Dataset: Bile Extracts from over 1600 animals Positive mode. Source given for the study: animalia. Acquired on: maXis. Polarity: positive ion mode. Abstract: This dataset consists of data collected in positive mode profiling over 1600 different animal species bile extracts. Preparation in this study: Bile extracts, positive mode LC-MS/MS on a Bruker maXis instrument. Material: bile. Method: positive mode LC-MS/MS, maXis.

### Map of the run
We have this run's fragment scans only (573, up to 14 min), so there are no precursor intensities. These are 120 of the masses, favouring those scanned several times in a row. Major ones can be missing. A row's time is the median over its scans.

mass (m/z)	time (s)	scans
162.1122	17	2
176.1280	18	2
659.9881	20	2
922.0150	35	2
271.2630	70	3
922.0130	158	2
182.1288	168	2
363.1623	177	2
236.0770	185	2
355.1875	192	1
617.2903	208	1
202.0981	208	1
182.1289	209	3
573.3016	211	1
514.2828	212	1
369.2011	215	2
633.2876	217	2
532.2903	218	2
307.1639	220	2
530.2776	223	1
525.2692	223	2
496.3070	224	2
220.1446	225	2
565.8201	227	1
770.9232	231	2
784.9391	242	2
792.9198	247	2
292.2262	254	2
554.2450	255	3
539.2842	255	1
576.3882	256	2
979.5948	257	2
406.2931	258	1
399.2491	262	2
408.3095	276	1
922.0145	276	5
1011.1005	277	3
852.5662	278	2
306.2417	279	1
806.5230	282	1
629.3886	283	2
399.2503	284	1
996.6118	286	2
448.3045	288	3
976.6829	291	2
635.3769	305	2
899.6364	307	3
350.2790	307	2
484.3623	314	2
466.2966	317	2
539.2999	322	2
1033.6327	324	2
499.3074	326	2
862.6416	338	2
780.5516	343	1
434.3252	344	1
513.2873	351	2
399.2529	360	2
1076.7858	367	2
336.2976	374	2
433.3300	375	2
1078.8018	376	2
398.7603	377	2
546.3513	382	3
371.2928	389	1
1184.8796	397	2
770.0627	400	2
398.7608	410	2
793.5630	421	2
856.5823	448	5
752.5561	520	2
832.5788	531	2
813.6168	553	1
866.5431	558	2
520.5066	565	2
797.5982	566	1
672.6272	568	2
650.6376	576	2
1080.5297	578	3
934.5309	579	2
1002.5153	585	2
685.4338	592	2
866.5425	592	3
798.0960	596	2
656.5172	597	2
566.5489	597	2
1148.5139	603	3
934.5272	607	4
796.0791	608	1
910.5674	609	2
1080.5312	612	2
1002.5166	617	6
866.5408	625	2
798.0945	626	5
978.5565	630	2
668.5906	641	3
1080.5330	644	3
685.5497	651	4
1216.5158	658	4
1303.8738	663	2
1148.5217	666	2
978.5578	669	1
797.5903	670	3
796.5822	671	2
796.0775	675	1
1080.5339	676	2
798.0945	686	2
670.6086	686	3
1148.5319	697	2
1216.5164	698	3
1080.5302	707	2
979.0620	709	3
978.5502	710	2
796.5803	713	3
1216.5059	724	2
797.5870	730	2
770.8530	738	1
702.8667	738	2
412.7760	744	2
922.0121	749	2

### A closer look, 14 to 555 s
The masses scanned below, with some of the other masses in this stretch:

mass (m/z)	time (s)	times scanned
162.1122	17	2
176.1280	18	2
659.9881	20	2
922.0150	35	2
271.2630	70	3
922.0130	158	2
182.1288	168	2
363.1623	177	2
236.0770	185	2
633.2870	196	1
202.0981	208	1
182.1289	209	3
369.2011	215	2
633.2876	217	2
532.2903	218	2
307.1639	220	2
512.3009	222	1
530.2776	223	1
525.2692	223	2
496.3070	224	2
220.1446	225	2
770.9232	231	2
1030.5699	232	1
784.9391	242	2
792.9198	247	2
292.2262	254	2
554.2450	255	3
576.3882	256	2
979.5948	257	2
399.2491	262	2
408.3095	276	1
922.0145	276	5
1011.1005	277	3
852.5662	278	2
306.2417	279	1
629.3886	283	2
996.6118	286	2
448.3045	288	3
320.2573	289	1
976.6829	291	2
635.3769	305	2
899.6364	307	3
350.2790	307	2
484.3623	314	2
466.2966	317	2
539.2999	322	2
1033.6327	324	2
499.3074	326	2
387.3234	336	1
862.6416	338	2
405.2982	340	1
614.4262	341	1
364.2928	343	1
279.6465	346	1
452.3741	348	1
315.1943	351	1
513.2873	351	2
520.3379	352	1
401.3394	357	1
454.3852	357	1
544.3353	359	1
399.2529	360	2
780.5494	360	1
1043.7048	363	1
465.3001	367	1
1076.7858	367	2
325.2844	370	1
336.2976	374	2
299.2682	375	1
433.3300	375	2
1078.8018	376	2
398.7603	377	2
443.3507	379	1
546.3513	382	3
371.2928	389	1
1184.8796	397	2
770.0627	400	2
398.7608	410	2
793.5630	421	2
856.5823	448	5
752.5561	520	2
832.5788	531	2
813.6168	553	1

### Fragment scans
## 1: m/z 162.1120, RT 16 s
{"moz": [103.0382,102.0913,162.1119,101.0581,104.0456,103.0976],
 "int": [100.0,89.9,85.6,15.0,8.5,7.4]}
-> Composition C7H16NO3+; not identified further.
Annotated peaks: 101.0581 = C5H9O2+; 102.0913 = C5H12NO+; 103.0382 = C4H7O3+; 162.1119 = C7H16NO3+ precursor

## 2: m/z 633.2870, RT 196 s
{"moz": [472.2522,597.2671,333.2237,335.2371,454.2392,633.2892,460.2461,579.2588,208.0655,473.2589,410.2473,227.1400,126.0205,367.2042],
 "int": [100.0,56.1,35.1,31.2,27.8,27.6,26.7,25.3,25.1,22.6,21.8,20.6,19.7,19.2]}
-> Losses from the precursor: 2 H2O to 597.2671, 3 H2O to 579.2588.

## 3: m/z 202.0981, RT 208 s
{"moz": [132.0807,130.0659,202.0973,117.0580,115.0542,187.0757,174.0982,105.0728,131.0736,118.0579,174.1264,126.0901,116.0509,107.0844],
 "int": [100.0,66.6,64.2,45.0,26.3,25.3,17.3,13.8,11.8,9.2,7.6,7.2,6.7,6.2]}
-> Composition C11H12N3O+; not identified further.
Annotated peaks: 107.0844 = C8H11+; 115.0542 = C9H7+; 116.0509 = C8H6N+; 130.0659 = C9H8N+; 132.0807 = C9H10N+; 202.0973 = C11H12N3O+ precursor

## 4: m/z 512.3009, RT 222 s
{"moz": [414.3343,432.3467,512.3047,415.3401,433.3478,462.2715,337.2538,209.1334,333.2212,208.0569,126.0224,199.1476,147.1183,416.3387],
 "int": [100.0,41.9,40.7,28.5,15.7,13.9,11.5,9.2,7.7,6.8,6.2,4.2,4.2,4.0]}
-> Losses from the precursor: SO3 to 432.3467. Candidate ion formulas, none certain: C27H46NO6S+, score 0.26.

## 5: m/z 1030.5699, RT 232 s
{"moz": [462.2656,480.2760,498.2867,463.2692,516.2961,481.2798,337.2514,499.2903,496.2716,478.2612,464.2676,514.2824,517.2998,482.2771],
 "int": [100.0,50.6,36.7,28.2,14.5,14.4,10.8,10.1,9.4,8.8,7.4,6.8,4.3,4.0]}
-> Tentative composition C50H80N9O14+. This ion alone may not settle the call.

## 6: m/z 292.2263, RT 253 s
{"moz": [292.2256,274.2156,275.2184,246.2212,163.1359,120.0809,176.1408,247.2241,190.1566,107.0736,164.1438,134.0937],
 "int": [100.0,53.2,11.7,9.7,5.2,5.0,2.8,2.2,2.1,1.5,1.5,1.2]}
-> Likely formula C18H29NO2 ([M+H]+, ion C18H30NO2+).
Annotated peaks: 120.0809 = C8H10N+; 246.2212 = C17H28N+; 274.2156 = C18H28NO+; 292.2256 = C18H30NO2+ precursor

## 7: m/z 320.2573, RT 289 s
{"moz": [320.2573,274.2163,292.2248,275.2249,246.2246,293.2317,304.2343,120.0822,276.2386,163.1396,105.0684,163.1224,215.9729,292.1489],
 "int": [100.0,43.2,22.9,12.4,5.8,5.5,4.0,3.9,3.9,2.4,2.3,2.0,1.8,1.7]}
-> Likely formula C20H33NO2 ([M+H]+, ion C20H34NO2+).
Annotated peaks: 105.0684 = C8H9+; 120.0822 = C8H10N+; 274.2163 = C18H28NO+; 292.2248 = C18H30NO2+; 320.2573 = C20H34NO2+ precursor

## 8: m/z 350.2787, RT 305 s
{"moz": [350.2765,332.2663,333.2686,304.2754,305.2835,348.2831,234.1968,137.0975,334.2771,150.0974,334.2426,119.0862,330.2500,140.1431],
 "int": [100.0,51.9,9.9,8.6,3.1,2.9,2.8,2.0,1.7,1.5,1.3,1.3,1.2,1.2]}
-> Likely formula C20H35N3O2 ([M+H]+, ion C20H36N3O2+).
Annotated peaks: 234.1968 = C14H24N3+; 304.2754 = C19H34N3+; 332.2663 = C20H34N3O+; 350.2765 = C20H36N3O2+ precursor

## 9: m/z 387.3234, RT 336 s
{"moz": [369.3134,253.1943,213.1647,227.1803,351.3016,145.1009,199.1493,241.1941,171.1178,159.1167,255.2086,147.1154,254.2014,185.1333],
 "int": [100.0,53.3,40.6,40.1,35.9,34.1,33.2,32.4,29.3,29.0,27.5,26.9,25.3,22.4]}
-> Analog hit: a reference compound | CC(CO)C(O)CCC(C)C1CCC2C3C(O)CC4CC(O)CCC4(C)C3CC(O)C12C | [M+H-2H2O]+ | delta -30.0106 | -CH2O. (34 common, 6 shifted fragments) That gives C26H43O2+. The formula is firmer than the structure.
Annotated peaks: 145.1009 = C11H13+; 147.1154 = C11H15+; 159.1167 = C12H15+; 171.1178 = C13H15+; 185.1333 = C14H17+; 199.1493 = C15H19+; 213.1647 = C16H21+; 227.1803 = C17H23+; 241.1941 = C18H25+; 255.2086 = C19H27+; 351.3016 = C26H39+; 369.3134 = C26H41O+

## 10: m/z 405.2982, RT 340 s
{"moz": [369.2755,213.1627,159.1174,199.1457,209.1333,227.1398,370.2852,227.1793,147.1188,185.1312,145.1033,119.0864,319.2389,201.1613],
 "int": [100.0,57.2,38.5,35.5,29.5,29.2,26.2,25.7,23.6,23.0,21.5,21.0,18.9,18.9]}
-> Composition C25H41O4+; not identified further. Likely class: Steroids and steroid derivatives.
Annotated peaks: 119.0864 = C9H11+; 159.1174 = C12H15+; 185.1312 = C14H17+; 199.1457 = C15H19+; 201.1613 = C15H21+; 209.1333 = C16H17+; 213.1627 = C16H21+; 227.1793 = C17H23+; 319.2389 = C24H31+; 369.2755 = C25H37O2+

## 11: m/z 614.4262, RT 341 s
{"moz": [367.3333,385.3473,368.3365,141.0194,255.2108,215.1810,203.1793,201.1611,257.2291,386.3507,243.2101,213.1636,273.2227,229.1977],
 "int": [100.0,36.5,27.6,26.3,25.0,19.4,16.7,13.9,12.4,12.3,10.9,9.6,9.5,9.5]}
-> Likely formula C33H56O9 ([M+NH4]+, ion C33H60NO9+).
Annotated peaks: 141.0194 = C6H5O4+; 203.1793 = C15H23+; 213.1636 = C16H21+; 215.1810 = C16H23+; 243.2101 = C18H27+; 255.2108 = C19H27+; 257.2291 = C19H29+; 273.2227 = C19H29O+; 385.3473 = C27H45O+

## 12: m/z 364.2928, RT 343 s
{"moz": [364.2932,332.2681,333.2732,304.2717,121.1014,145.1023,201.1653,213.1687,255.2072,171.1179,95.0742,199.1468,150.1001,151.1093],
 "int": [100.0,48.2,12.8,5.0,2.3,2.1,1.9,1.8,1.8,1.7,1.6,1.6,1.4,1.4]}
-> Tentative composition C21H38N3O2+.
Annotated peaks: 121.1014 = C9H13+; 145.1023 = C11H13+; 304.2717 = C19H34N3+; 332.2681 = C20H34N3O+; 364.2932 = C21H38N3O2+ precursor

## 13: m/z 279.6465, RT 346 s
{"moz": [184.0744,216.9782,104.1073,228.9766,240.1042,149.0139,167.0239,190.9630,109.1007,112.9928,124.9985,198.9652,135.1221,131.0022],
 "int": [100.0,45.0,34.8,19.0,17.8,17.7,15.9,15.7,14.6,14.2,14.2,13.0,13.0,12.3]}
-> No annotation.

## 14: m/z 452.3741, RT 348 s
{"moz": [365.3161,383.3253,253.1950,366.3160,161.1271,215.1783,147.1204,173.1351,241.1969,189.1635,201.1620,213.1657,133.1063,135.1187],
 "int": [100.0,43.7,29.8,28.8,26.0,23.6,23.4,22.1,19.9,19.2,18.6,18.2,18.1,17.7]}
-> Composition C27H50NO4+; not identified further. A better scan would help confirm this. Some main peaks are unassigned, so the spectrum may be mixed.

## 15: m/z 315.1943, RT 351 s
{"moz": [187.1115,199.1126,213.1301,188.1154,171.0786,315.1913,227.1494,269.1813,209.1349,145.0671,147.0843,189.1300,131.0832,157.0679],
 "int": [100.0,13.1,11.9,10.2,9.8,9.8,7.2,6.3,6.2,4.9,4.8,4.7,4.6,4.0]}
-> Tentative composition C18H28NaO3+. This ion alone may not settle the call.
Annotated peaks: 187.1115 = C13H15O+; 315.1913 = C18H28NaO3+ precursor

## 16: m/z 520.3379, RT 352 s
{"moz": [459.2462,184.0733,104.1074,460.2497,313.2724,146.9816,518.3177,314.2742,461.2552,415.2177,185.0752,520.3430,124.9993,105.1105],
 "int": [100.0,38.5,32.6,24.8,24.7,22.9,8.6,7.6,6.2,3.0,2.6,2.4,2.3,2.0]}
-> Composition C26H51NO7P+; not identified further. Some main peaks are unassigned, so the spectrum may be mixed.

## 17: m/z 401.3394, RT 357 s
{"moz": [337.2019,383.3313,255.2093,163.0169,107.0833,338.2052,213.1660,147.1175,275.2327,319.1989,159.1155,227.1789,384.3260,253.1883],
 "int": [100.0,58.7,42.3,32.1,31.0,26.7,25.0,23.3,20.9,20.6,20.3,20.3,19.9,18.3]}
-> Composition C27H45O2+; not identified further. Some main peaks are unassigned, so the spectrum may be mixed.

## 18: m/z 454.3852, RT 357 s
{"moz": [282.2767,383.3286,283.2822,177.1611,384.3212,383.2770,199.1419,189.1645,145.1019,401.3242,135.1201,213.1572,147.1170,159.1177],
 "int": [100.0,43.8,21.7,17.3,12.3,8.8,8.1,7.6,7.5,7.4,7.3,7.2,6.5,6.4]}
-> Tentative composition C27H52NO4+. A better scan would help confirm this.
Annotated peaks: 145.1019 = C11H13+; 147.1170 = C11H15+; 159.1177 = C12H15+; 189.1645 = C14H21+; 282.2767 = C18H36NO+; 383.3286 = C27H43O+

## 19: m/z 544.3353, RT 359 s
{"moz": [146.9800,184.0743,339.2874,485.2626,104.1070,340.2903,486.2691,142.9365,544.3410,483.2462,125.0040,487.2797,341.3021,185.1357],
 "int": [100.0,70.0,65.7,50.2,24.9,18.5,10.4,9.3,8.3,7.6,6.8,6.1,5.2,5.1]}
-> Composition C26H52NNaO7P+; not identified further. Likely class: Glycerophospholipids.
Annotated peaks: 104.1070 = C5H14NO+; 341.3021 = C21H41O3+; 485.2626 = C23H43NaO7P+; 487.2797 = C23H45NaO7P+; 544.3410 = C26H52NNaO7P+ precursor

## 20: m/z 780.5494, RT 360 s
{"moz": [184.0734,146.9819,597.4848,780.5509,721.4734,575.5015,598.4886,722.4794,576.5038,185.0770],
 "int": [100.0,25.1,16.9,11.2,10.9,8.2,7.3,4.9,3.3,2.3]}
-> Tentative composition C42H80NNaO8P+. Likely class: Glycerophospholipids.
Annotated peaks: 146.9819 = C2H5NaO4P+; 721.4734 = C39H71NaO8P+; 780.5509 = C42H80NNaO8P+ precursor

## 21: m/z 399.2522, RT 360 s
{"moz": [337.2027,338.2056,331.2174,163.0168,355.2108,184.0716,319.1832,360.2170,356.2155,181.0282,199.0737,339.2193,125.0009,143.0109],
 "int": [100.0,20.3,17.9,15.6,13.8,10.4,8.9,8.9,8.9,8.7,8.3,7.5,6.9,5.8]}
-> Tentative composition C18H40O7P+. A better scan would help confirm this. Some main peaks are unassigned, so the spectrum may be mixed.

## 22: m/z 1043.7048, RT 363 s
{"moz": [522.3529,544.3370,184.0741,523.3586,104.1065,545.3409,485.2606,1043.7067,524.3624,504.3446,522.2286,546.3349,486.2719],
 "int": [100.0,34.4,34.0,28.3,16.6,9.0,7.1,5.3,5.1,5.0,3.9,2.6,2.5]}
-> Composition C52H105N2O14P2+; not identified further. Some main peaks are unassigned, so the spectrum may be mixed.

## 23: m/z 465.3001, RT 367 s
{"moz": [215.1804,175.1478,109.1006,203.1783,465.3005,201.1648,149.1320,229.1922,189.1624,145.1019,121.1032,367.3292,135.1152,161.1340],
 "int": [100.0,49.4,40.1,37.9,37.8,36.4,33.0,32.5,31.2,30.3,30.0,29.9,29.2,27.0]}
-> Level 3: related to the [M+H-H2O]+ ion of 26-Hydroxycholesterol, CC(CO)CCCC(C)C1CCC2C3CC=C4CC(O)CCC4(C)C3CCC12C, with +O3S (+79.9568 Da). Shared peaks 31, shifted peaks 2. Ion formula C27H45O4S+. Treat the relationship as a lead only.
Annotated peaks: 109.1006 = C8H13+; 135.1152 = C10H15+; 145.1019 = C11H13+; 149.1320 = C11H17+; 175.1478 = C13H19+; 189.1624 = C14H21+; 203.1783 = C15H23+; 229.1922 = C17H25+; 465.3005 = C27H45O4S+ precursor

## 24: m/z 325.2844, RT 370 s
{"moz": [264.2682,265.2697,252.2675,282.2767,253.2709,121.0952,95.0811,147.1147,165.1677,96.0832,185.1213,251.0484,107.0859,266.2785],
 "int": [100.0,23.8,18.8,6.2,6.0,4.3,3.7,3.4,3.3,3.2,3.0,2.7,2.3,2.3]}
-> Composition C19H37N2O2+; not identified further.
Annotated peaks: 121.0952 = C4H13N2O2+; 252.2675 = C17H34N+; 264.2682 = C18H34N+; 282.2767 = C18H36NO+

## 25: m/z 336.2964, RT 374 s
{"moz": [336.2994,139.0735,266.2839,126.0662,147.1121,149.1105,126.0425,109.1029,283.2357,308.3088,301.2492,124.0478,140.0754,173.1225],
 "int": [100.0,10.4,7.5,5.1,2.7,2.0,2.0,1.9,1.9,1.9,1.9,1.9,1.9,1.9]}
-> Tentative composition C20H38N3O+. A better scan would help confirm this.

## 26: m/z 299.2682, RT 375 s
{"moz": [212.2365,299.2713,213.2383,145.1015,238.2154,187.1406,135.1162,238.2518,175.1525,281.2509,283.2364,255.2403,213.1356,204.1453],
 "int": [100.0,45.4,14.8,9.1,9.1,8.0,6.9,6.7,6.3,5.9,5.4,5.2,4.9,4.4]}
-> Likely formula C17H34N2O2 ([M+H]+, ion C17H35N2O2+). A better scan would help confirm this.
Annotated peaks: 135.1162 = C10H15+; 145.1015 = C11H13+; 212.2365 = C14H30N+; 238.2154 = C15H28NO+; 238.2518 = C16H32N+; 255.2403 = C15H31N2O+; 283.2364 = C16H31N2O2+; 299.2713 = C17H35N2O2+ precursor

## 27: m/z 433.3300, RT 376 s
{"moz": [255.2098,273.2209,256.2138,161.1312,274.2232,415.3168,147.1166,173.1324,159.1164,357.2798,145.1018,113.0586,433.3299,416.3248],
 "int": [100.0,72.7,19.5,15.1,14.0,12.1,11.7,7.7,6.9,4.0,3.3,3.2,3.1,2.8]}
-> [M+H]+ of C27H44O4; a weak lead is Barbourgenin, CC1C2C(CC3C4CCC5CC(O)CCC5(C)C4CCC32C)OC12CCC(CO)CO2 or something close to it.
Annotated peaks: 147.1166 = C11H15+; 159.1164 = C12H15+; 161.1312 = C12H17+; 173.1324 = C13H17+; 255.2098 = C19H27+; 273.2209 = C19H29O+; 415.3168 = C27H43O3+; 433.3299 = C27H45O4+ precursor

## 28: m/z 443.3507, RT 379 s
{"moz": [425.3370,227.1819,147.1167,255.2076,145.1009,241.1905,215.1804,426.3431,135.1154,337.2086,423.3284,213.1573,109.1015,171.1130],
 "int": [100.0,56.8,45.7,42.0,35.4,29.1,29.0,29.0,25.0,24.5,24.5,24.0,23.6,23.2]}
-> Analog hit: trihydroxycholestanoic acid | CC(CCCC(C)C1CCC2C3C(O)CC4CC(O)CCC4(C)C3CC(O)C12C)C(=O)O | [M+H-2H2O]+ | delta +28.0313 | +C2H4. 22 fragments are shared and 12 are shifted. That gives C29H47O3+. Treat the relationship as a lead only.
Annotated peaks: 109.1015 = C8H13+; 135.1154 = C10H15+; 145.1009 = C11H13+; 147.1167 = C11H15+; 215.1804 = C16H23+; 227.1819 = C17H23+; 255.2076 = C19H27+; 425.3370 = C29H45O2+

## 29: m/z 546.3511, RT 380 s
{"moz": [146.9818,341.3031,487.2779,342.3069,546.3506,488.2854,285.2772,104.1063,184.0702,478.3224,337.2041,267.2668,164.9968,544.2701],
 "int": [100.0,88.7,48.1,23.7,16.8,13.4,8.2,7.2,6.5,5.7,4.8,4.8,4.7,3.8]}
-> Likely the lipid LPC 18:0 (C26H54NO7P, [M+Na]+).
Annotated peaks: 104.1063 = C5H14NO+; 146.9818 = C2H5NaO4P+; 267.2668 = C18H35O+; 285.2772 = C18H37O2+; 341.3031 = C21H41O3+; 478.3224 = C22H50NNaO6P+; 487.2779 = C23H45NaO7P+; 546.3506 = C26H54NNaO7P+ precursor

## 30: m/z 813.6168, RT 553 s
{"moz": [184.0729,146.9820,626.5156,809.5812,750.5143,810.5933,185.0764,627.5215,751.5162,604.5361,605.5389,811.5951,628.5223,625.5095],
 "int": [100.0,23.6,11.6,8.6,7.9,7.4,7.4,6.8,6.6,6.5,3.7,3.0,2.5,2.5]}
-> A weak lead: PC 38:3, C46H86NO8P, [M+H]+. The selected precursor is its M+1 isotope peak.

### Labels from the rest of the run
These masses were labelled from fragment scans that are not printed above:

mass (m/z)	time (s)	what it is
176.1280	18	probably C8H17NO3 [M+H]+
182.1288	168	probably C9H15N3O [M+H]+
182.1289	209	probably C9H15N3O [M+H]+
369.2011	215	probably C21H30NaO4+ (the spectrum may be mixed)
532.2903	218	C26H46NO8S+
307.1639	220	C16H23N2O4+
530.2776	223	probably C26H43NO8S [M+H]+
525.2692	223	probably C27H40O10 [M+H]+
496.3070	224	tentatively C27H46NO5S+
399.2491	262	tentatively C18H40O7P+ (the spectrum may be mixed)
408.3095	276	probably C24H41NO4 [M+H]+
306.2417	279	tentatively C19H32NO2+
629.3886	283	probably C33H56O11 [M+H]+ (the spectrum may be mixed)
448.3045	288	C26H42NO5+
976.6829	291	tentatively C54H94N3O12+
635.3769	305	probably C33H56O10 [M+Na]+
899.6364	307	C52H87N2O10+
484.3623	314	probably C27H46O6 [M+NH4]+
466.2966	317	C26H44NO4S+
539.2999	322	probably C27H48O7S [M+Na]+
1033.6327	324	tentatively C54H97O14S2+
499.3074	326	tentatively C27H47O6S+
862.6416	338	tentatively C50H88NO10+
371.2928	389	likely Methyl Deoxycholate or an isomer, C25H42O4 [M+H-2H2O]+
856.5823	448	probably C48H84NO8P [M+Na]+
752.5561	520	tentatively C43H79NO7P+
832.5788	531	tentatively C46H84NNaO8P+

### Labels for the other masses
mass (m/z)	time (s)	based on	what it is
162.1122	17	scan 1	C7H16NO3+
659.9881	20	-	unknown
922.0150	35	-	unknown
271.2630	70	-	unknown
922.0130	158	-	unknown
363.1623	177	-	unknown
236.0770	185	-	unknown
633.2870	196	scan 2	unknown
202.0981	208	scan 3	C11H12N3O+
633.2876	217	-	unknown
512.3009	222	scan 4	unknown
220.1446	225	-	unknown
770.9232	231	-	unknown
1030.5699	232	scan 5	tentatively C50H80N9O14+
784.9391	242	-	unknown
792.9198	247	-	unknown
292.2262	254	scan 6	probably C18H29NO2 [M+H]+
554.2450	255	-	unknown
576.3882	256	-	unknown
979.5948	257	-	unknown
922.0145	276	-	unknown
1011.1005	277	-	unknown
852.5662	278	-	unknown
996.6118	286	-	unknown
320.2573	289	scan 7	probably C20H33NO2 [M+H]+
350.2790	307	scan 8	probably C20H35N3O2 [M+H]+
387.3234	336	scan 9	C26H43O2+
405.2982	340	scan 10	C25H41O4+
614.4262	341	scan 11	probably C33H56O9 [M+NH4]+
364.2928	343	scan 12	tentatively C21H38N3O2+
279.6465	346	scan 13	unknown
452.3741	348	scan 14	probably C27H50NO4+ (the spectrum may be mixed)
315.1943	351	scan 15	tentatively C18H28NaO3+
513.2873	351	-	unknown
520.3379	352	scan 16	probably C26H51NO7P+ (the spectrum may be mixed)
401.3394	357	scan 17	probably C27H45O2+ (the spectrum may be mixed)
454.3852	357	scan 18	tentatively C27H52NO4+
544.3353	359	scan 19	C26H52NNaO7P+
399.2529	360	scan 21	tentatively C18H40O7P+ (the spectrum may be mixed)
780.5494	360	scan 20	tentatively C42H80NNaO8P+
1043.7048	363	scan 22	probably C52H105N2O14P2+ (the spectrum may be mixed)
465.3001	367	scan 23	C27H45O4S+
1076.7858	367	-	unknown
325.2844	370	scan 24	C19H37N2O2+
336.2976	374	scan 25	tentatively C20H38N3O+
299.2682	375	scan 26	probably C17H34N2O2 [M+H]+
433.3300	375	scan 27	tentatively Barbourgenin or an isomer, C27H44O4 [M+H]+
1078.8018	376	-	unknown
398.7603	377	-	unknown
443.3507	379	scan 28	C29H47O3+
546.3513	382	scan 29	likely LPC 18:0, C26H54NO7P [M+Na]+
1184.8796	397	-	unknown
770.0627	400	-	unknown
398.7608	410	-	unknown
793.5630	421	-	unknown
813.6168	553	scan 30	perhaps an isotope peak of C46H87NO8P+